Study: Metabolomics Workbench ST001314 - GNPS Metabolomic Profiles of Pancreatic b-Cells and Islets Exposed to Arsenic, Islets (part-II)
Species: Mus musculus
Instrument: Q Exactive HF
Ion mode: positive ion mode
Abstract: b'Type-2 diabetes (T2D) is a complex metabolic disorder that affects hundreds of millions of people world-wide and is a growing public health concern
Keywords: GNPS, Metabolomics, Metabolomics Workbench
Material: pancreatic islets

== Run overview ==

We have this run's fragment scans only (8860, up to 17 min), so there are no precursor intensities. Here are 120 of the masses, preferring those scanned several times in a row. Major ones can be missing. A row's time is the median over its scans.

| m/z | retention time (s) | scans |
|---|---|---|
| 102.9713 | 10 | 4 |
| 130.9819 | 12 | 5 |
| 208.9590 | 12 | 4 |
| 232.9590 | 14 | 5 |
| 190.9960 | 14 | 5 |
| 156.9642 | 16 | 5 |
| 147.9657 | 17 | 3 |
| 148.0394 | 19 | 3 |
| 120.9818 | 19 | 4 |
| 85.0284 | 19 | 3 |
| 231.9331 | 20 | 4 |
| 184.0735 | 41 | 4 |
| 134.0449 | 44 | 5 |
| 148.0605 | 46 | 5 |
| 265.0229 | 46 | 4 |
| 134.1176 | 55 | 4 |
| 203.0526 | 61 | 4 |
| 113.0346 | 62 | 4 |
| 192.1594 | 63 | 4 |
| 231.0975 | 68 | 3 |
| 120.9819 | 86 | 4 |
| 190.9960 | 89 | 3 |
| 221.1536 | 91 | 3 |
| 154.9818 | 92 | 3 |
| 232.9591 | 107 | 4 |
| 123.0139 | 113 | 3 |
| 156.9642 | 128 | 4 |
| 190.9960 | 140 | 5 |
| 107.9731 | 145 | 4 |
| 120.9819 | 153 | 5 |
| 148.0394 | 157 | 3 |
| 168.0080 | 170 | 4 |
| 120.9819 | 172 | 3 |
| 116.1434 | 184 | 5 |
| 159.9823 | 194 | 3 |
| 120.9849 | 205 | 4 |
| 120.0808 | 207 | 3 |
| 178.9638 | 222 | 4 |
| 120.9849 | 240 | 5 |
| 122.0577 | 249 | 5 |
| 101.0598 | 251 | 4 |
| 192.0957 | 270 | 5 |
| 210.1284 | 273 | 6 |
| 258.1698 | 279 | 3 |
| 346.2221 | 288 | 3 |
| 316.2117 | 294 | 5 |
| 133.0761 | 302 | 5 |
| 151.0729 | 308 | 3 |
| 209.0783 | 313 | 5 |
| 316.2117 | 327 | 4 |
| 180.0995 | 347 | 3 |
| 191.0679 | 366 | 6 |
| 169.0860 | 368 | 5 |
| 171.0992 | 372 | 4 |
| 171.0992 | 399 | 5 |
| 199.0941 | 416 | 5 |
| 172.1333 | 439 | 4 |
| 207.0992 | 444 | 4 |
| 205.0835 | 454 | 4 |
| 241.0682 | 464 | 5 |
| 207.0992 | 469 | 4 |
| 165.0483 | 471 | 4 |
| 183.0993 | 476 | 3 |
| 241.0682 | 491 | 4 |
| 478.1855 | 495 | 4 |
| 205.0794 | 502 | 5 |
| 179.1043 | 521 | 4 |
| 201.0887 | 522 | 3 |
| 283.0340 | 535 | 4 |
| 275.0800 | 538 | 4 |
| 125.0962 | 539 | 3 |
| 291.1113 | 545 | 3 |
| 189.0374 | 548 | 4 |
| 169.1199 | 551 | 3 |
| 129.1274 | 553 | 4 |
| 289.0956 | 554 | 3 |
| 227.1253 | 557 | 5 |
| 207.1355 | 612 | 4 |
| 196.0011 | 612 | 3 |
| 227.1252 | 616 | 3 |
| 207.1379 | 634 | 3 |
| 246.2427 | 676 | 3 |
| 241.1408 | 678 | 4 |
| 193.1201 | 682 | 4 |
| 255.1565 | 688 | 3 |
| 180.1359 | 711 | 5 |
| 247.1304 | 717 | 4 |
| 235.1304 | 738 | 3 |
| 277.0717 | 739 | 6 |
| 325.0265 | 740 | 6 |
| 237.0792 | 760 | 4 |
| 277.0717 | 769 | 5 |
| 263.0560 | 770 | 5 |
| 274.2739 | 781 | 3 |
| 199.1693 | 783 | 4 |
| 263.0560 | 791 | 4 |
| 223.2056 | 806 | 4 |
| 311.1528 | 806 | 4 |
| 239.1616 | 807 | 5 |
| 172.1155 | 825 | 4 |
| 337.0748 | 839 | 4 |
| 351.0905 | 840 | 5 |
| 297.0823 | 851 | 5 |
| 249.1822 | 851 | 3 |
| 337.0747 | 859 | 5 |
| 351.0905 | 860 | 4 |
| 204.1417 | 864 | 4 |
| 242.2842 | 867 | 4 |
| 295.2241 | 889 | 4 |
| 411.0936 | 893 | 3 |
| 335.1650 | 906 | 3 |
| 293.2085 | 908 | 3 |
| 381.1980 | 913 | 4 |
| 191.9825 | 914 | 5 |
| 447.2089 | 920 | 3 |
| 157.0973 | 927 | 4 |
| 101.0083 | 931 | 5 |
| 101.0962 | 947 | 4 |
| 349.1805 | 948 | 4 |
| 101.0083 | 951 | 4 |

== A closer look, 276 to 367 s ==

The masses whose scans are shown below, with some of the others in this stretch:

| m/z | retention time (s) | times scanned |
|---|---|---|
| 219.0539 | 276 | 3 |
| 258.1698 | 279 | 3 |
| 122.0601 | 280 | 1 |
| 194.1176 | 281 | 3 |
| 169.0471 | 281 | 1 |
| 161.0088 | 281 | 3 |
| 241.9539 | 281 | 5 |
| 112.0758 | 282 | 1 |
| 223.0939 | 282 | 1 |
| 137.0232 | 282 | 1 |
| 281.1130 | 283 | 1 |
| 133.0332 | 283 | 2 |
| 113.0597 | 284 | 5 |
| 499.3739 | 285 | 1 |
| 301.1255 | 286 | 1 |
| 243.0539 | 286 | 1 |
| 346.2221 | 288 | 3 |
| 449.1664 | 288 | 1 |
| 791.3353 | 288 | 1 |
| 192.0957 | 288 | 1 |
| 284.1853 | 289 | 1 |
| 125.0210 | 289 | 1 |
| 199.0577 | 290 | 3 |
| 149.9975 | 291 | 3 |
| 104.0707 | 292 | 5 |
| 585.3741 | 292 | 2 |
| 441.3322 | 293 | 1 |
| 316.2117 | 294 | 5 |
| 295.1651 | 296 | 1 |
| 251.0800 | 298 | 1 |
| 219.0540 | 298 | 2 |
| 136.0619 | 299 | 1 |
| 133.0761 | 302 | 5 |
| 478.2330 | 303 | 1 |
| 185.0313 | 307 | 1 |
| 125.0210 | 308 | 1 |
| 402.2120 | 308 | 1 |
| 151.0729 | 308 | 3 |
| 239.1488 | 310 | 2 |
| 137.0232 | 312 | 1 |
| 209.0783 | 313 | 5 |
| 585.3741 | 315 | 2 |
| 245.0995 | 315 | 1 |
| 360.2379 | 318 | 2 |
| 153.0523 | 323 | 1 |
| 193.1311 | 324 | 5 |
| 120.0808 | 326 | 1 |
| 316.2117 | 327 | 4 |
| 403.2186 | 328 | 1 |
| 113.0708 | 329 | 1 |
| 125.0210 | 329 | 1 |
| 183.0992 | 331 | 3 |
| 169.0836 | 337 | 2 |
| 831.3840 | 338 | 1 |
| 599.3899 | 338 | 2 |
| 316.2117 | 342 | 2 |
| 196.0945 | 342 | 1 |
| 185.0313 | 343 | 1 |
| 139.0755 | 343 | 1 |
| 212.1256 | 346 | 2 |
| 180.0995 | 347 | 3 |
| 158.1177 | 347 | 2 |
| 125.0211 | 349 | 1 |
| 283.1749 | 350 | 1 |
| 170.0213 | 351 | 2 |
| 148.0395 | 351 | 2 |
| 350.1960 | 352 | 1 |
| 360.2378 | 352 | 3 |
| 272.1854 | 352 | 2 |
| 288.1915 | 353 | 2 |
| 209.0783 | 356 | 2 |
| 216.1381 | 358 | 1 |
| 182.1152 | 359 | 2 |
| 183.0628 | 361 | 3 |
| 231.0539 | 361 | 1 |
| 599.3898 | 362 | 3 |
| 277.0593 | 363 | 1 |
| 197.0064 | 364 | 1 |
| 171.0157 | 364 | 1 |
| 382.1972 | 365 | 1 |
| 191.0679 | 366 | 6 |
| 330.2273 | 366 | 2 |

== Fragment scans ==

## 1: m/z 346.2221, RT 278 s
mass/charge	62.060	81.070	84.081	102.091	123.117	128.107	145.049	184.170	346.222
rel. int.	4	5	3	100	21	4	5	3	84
Ion formula C17H32NO6+; adduct and structure open.
Annotated peaks: 81.070 C6H9+; 102.091 C5H12NO+; 123.117 C9H15+; 128.107 C7H14NO+; 145.049 C6H9O4+; 346.222 C17H32NO6+ precursor

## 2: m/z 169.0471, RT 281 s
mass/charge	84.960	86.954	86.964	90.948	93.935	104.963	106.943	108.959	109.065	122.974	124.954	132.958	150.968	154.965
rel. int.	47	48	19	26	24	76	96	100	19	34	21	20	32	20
Reads as inorganic or metal-containing ion.

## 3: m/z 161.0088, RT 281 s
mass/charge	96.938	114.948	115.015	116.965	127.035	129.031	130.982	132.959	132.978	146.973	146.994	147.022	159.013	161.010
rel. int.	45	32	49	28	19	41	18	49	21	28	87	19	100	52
Losses from the precursor: C2H4 to 132.978.

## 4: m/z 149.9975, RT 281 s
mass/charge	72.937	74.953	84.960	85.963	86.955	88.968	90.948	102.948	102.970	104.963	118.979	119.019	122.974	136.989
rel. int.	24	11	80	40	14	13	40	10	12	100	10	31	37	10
Reads as inorganic or metal-containing ion.

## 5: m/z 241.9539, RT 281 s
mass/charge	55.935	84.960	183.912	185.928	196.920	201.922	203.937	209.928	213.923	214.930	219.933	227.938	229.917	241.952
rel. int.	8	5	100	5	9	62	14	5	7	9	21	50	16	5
Reads as inorganic or metal-containing ion.

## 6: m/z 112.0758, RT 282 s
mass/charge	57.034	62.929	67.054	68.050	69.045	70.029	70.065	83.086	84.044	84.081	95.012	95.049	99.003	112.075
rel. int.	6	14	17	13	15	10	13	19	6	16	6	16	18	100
Ion formula C6H10NO+; adduct and structure open.
Annotated peaks: 57.034 C3H5O+; 67.054 C5H7+; 68.050 C4H6N+; 70.029 C3H4NO+; 70.065 C4H8N+; 84.044 C4H6NO+; 84.081 C5H10N+; 95.049 C6H7O+; 112.075 C6H10NO+ precursor

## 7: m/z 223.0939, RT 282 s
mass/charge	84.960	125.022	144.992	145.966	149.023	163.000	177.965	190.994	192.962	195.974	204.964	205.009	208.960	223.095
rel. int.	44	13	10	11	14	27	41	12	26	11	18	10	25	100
Tentative composition C10H16NaO4+. Another ion of the same compound would help confirm this. Much of the strong signal is not assigned to this ion.

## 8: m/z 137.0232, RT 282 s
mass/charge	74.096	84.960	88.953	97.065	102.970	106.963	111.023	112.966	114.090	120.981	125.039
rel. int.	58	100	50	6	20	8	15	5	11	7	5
No annotation.

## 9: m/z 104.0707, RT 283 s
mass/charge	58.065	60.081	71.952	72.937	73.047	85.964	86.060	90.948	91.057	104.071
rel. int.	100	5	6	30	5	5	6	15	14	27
Ion C4H10NO2+, likely [M+H]+ of C4H9NO2; structure open. Likely class: Carboxylic acids and derivatives.
Annotated peaks: 58.065 C3H8N+; 60.081 C3H10N+; 86.060 C4H8NO+; 104.071 C4H10NO2+ precursor
Ranked candidates for C4H9NO2 [M+H]+: 2-aminobutyric acid, CCC(N)C(=O)O 0.34; Dimethylglycine, CN(C)CC(=O)O 0.06; 2-hydroxy-N,N-dimethylacetamide, CN(C)C(=O)CO 0.04; something else 0.56

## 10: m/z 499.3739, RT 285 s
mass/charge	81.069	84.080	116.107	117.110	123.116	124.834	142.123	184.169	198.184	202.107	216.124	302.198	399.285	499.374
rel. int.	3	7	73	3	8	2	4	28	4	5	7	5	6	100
Ion C27H51N2O6+, likely [M+H]+ of C27H50N2O6; structure open.
Annotated peaks: 84.080 C5H10N+; 116.107 C6H14NO+; 123.116 C9H15+; 142.123 C8H16NO+; 184.169 C11H22NO+; 198.184 C12H24NO+; 202.107 C9H16NO4+; 216.124 C10H18NO4+; 399.285 C21H39N2O5+; 499.374 C27H51N2O6+ precursor

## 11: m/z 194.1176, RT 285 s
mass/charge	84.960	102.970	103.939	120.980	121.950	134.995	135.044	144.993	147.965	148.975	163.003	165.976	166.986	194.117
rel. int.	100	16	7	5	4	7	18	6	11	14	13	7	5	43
Tentative composition C11H16NO2+. This spectrum alone may not be enough to confirm it. Much of the strong signal is not assigned to this ion.

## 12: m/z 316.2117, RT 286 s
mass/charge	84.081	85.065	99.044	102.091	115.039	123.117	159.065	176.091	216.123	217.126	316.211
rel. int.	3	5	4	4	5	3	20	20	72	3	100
Tentatively COC(=O)CCC(=O)OCCN1C(C)(C)CC(O)CC1(C)C (C16H29NO5, [M+H]+).
Annotated peaks: 84.081 C5H10N+; 85.065 C5H9O+; 99.044 C5H7O2+; 102.091 C5H12NO+; 115.039 C5H7O3+; 123.117 C9H15+; 159.065 C7H11O4+; 176.091 C7H14NO4+; 216.123 C10H18NO4+; 316.211 C16H30NO5+ precursor
Ranked candidates for C16H29NO5 [M+H]+: COC(=O)CCC(=O)OCCN1C(C)(C)CC(O)CC1(C)C 0.66; C=C(CC(=O)OC)OOCCN1C(C)(C)CC(O)CC1(C)C 0.06; COC(=O)CCC(=O)OCCN1C(C)(C)CCC(O)C1(C)C 0.03; something else 0.25

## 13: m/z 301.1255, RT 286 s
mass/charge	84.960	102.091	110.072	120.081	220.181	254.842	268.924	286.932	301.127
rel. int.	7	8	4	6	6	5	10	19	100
No confident match or formula.

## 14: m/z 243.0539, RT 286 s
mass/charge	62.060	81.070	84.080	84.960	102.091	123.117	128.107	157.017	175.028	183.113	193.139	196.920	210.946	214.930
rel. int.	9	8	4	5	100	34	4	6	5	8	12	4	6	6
No annotation.

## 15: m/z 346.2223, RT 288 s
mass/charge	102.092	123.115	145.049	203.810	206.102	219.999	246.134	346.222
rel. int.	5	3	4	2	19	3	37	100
Ion C17H32NO6+, likely [M+H]+ of C17H31NO6; structure open.
Annotated peaks: 102.092 C5H12NO+; 145.049 C6H9O4+; 206.102 C8H16NO5+; 246.134 C11H20NO5+; 346.222 C17H32NO6+ precursor
Ranked candidates for C17H31NO6 [M+H]+: CC1(C)CC(O)CC(C)(C)N1CCOC(=O)CCC(=O)OCCO (in silico) 0.16; COC(=O)CC(OCCN1C(C)(C)CC(O)CC1(C)C)C(=O)OC 0.05; something else 0.79

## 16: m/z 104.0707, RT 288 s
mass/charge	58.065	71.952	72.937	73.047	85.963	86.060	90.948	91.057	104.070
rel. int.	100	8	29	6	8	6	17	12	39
Ion C4H10NO2+, likely [M+H]+ of C4H9NO2; structure open. Likely class: Carboxylic acids and derivatives.
Annotated peaks: 58.065 C3H8N+; 86.060 C4H8NO+; 104.070 C4H10NO2+ precursor
Ranked candidates for C4H9NO2 [M+H]+: 2-aminobutyric acid, CCC(N)C(=O)O 0.34; Dimethylglycine, CN(C)CC(=O)O 0.06; 2-hydroxy-N,N-dimethylacetamide, CN(C)C(=O)CO 0.04; something else 0.56

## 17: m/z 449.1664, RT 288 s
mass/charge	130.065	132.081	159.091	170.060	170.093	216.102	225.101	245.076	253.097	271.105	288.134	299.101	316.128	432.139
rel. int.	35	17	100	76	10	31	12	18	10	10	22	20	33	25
[M+H]+ of C20H24N4O8; probably NC(Cc1c[nH]c2ccccc12)C(=O)NC(CCC(=O)O)C(=O)NC(CC(=O)O)C(=O)O or a near isomer. Likely class: Polypeptides.
Annotated peaks: 130.065 C9H8N+; 132.081 C9H10N+; 159.091 C10H11N2+; 170.060 C11H8NO+; 170.093 C7H12N3O2+; 216.102 C13H14NO2+; 253.097 C15H13N2O2+; 271.105 C12H17NO6+•; 288.134 C15H18N3O3+; 299.101 C13H17NO7+•; 316.128 C16H18N3O4+; 432.139 C20H22N3O8+

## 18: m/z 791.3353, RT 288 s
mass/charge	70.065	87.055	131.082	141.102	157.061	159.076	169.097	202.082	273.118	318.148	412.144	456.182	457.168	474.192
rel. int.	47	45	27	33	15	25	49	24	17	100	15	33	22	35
Not annotated.

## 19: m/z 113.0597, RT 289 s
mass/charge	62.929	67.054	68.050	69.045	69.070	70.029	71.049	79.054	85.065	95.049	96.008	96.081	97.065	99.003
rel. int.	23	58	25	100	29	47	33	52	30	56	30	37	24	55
Losses from the precursor: H2O to 95.049, CO to 85.065, C2H2O to 71.049, CH2O2 to 67.054.

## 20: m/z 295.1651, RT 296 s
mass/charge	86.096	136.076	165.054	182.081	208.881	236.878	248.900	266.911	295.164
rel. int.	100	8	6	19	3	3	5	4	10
Ion C15H23N2O4+, likely [M+H]+ of C15H22N2O4; structure open. A better scan would help confirm this.
Annotated peaks: 86.096 C5H12N+; 136.076 C8H10NO+; 165.054 C9H9O3+; 182.081 C9H12NO3+; 295.164 C15H23N2O4+ precursor
Ranked candidates for C15H22N2O4 [M+H]+: H-Leu-Tyr-OH, CC(C)CC(N)C(=O)NC(Cc1ccc(O)cc1)C(=O)O 0.29; Ile-Tyr, CCC(C)C(N)C(=O)NC(Cc1ccc(O)cc1)C(=O)O 0.24; something else 0.47

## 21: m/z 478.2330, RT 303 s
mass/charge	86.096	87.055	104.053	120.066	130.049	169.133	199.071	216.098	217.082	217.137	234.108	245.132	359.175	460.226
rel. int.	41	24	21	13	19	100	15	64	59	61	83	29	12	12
Tentative composition C19H36N5O7S+.
Annotated peaks: 86.096 C5H12N+; 87.055 C3H7N2O+; 104.053 C4H10NS+; 120.066 C4H10NO3+; 130.049 C5H8NO3+; 169.133 C9H17N2O+; 199.071 C8H11N2O4+; 216.098 C8H14N3O4+; 217.082 C8H13N2O5+; 217.137 C10H21N2OS+; 234.108 C8H16N3O5+; 359.175 C15H27N4O4S+

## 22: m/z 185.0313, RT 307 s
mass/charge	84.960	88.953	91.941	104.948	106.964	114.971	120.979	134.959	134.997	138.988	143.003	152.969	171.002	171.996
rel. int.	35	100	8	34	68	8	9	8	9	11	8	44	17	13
Reads as inorganic or metal-containing ion.

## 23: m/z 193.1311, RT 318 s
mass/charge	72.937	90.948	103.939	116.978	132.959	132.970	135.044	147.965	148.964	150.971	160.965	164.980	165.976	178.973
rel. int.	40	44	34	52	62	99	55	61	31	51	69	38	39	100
Reads as inorganic or metal-containing ion.

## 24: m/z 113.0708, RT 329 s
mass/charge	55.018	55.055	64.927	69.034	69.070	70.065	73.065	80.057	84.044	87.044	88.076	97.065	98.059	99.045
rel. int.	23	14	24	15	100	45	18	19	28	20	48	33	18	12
Tentative composition C5H9N2O+.

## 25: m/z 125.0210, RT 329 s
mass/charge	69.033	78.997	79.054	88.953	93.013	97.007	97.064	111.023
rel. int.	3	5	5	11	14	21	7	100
Unassigned.

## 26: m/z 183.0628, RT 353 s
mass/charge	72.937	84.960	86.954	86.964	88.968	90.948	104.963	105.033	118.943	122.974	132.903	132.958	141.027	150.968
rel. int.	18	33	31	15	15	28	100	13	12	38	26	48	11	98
Reads as inorganic or metal-containing ion.

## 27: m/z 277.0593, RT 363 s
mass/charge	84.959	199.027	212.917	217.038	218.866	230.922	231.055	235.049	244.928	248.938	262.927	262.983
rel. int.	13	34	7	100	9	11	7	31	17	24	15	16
Losses from the precursor: C2H2O to 235.049, C2H4O2 to 217.038.

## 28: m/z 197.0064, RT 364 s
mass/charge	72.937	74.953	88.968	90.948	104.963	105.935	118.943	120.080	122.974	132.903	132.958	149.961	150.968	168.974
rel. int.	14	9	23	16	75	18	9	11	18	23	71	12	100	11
Reads as inorganic or metal-containing ion.

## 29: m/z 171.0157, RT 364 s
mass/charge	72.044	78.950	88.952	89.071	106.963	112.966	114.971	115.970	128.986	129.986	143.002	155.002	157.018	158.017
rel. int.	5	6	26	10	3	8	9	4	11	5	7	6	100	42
Not annotated.

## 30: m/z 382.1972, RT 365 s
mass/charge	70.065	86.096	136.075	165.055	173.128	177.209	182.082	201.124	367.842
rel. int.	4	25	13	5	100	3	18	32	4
Ion C18H28N3O6+, likely [M+H]+ of C18H27N3O6; structure open.
Annotated peaks: 70.065 C4H8N+; 86.096 C5H12N+; 136.075 C8H10NO+; 165.055 C9H9O3+; 173.128 C8H17N2O2+; 182.082 C9H12NO3+; 201.124 C9H17N2O3+

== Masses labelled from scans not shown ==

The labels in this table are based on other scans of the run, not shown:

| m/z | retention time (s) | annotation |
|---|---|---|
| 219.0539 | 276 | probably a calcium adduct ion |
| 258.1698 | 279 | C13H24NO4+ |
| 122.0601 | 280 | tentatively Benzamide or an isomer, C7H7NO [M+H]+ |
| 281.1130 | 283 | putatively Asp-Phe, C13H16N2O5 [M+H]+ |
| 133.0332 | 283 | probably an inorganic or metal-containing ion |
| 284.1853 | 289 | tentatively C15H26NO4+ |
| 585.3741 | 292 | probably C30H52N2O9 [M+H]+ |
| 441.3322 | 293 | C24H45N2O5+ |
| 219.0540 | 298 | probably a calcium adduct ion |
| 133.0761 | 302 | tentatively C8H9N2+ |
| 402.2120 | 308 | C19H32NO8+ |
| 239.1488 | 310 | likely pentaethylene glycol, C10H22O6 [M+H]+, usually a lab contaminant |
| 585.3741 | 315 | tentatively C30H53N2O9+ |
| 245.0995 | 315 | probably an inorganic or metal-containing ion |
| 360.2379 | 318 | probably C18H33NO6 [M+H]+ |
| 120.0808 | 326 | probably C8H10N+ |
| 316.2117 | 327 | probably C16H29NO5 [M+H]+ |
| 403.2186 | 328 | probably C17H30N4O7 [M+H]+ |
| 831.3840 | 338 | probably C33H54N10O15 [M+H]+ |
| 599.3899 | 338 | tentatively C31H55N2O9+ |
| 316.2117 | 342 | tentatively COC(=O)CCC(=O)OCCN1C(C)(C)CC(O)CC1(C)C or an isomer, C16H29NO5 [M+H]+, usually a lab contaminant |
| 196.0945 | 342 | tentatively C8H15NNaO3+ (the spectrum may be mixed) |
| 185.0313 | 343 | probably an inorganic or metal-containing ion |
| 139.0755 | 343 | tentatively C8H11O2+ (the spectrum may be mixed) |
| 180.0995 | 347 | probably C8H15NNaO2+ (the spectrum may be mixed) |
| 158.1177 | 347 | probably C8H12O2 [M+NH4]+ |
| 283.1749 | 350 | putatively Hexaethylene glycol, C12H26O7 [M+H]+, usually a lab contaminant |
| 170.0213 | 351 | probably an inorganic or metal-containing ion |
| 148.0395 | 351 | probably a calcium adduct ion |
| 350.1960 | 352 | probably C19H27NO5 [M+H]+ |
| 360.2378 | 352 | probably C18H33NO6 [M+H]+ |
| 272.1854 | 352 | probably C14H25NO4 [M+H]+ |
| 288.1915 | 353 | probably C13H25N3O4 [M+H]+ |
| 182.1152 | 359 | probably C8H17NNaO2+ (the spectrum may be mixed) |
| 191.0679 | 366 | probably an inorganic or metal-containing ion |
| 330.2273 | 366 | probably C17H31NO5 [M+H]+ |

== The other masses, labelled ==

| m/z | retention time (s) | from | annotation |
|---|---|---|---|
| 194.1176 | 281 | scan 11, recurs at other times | tentatively C11H16NO2+ (the spectrum may be mixed) (perhaps background, or a peak's tail) |
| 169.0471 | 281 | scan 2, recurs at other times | probably an inorganic or metal-containing ion (perhaps background, or a peak's tail) |
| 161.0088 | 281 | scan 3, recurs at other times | unlabelled (perhaps background, or a peak's tail) |
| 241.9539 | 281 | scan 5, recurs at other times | probably an inorganic or metal-containing ion (perhaps background, or a peak's tail) |
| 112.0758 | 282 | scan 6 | C6H10NO+ |
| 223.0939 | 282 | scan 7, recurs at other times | tentatively C10H16NaO4+ (the spectrum may be mixed) (perhaps background, or a peak's tail) |
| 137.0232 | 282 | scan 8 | unlabelled |
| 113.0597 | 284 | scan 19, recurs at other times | unlabelled (perhaps background, or a peak's tail) |
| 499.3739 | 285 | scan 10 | probably C27H50N2O6 [M+H]+ |
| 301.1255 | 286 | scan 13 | unlabelled |
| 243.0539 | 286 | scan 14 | unlabelled |
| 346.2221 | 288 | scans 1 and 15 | probably C17H31NO6 [M+H]+ |
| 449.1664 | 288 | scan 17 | likely NC(Cc1c[nH]c2ccccc12)C(=O)NC(CCC(=O)O)C(=O)NC(CC(=O)O)C(=O)O or an isomer, C20H24N4O8 [M+H]+ |
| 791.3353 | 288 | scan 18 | unlabelled |
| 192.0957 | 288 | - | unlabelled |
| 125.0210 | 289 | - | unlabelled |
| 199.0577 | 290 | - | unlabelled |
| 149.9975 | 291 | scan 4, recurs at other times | probably an inorganic or metal-containing ion (perhaps background, or a peak's tail) |
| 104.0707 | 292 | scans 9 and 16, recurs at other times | probably C4H9NO2 [M+H]+ (perhaps background, or a peak's tail) |
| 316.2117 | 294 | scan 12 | tentatively COC(=O)CCC(=O)OCCN1C(C)(C)CC(O)CC1(C)C, C16H29NO5 [M+H]+, usually a lab contaminant |
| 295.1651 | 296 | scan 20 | probably C15H22N2O4 [M+H]+ |
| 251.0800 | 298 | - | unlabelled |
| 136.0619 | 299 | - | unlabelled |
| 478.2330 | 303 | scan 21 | tentatively C19H36N5O7S+ |
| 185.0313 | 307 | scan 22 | probably an inorganic or metal-containing ion |
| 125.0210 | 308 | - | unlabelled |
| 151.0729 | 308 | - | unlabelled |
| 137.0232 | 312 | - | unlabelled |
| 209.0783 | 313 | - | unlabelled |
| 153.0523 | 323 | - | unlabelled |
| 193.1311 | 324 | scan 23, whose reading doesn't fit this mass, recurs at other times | unlabelled (perhaps background, or a peak's tail) |
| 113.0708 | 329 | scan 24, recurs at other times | tentatively C5H9N2O+ (perhaps background, or a peak's tail) |
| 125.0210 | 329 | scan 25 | unlabelled |
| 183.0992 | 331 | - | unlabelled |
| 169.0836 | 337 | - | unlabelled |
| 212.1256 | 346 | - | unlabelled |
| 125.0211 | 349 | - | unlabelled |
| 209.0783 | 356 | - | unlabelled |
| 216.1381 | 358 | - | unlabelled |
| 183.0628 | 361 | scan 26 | probably an inorganic or metal-containing ion |
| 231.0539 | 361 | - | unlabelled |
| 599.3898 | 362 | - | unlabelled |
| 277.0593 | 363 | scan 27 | unlabelled |
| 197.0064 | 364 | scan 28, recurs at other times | probably an inorganic or metal-containing ion (perhaps background, or a peak's tail) |
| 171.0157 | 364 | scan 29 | unlabelled |
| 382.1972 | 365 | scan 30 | probably C18H27N3O6 [M+H]+ |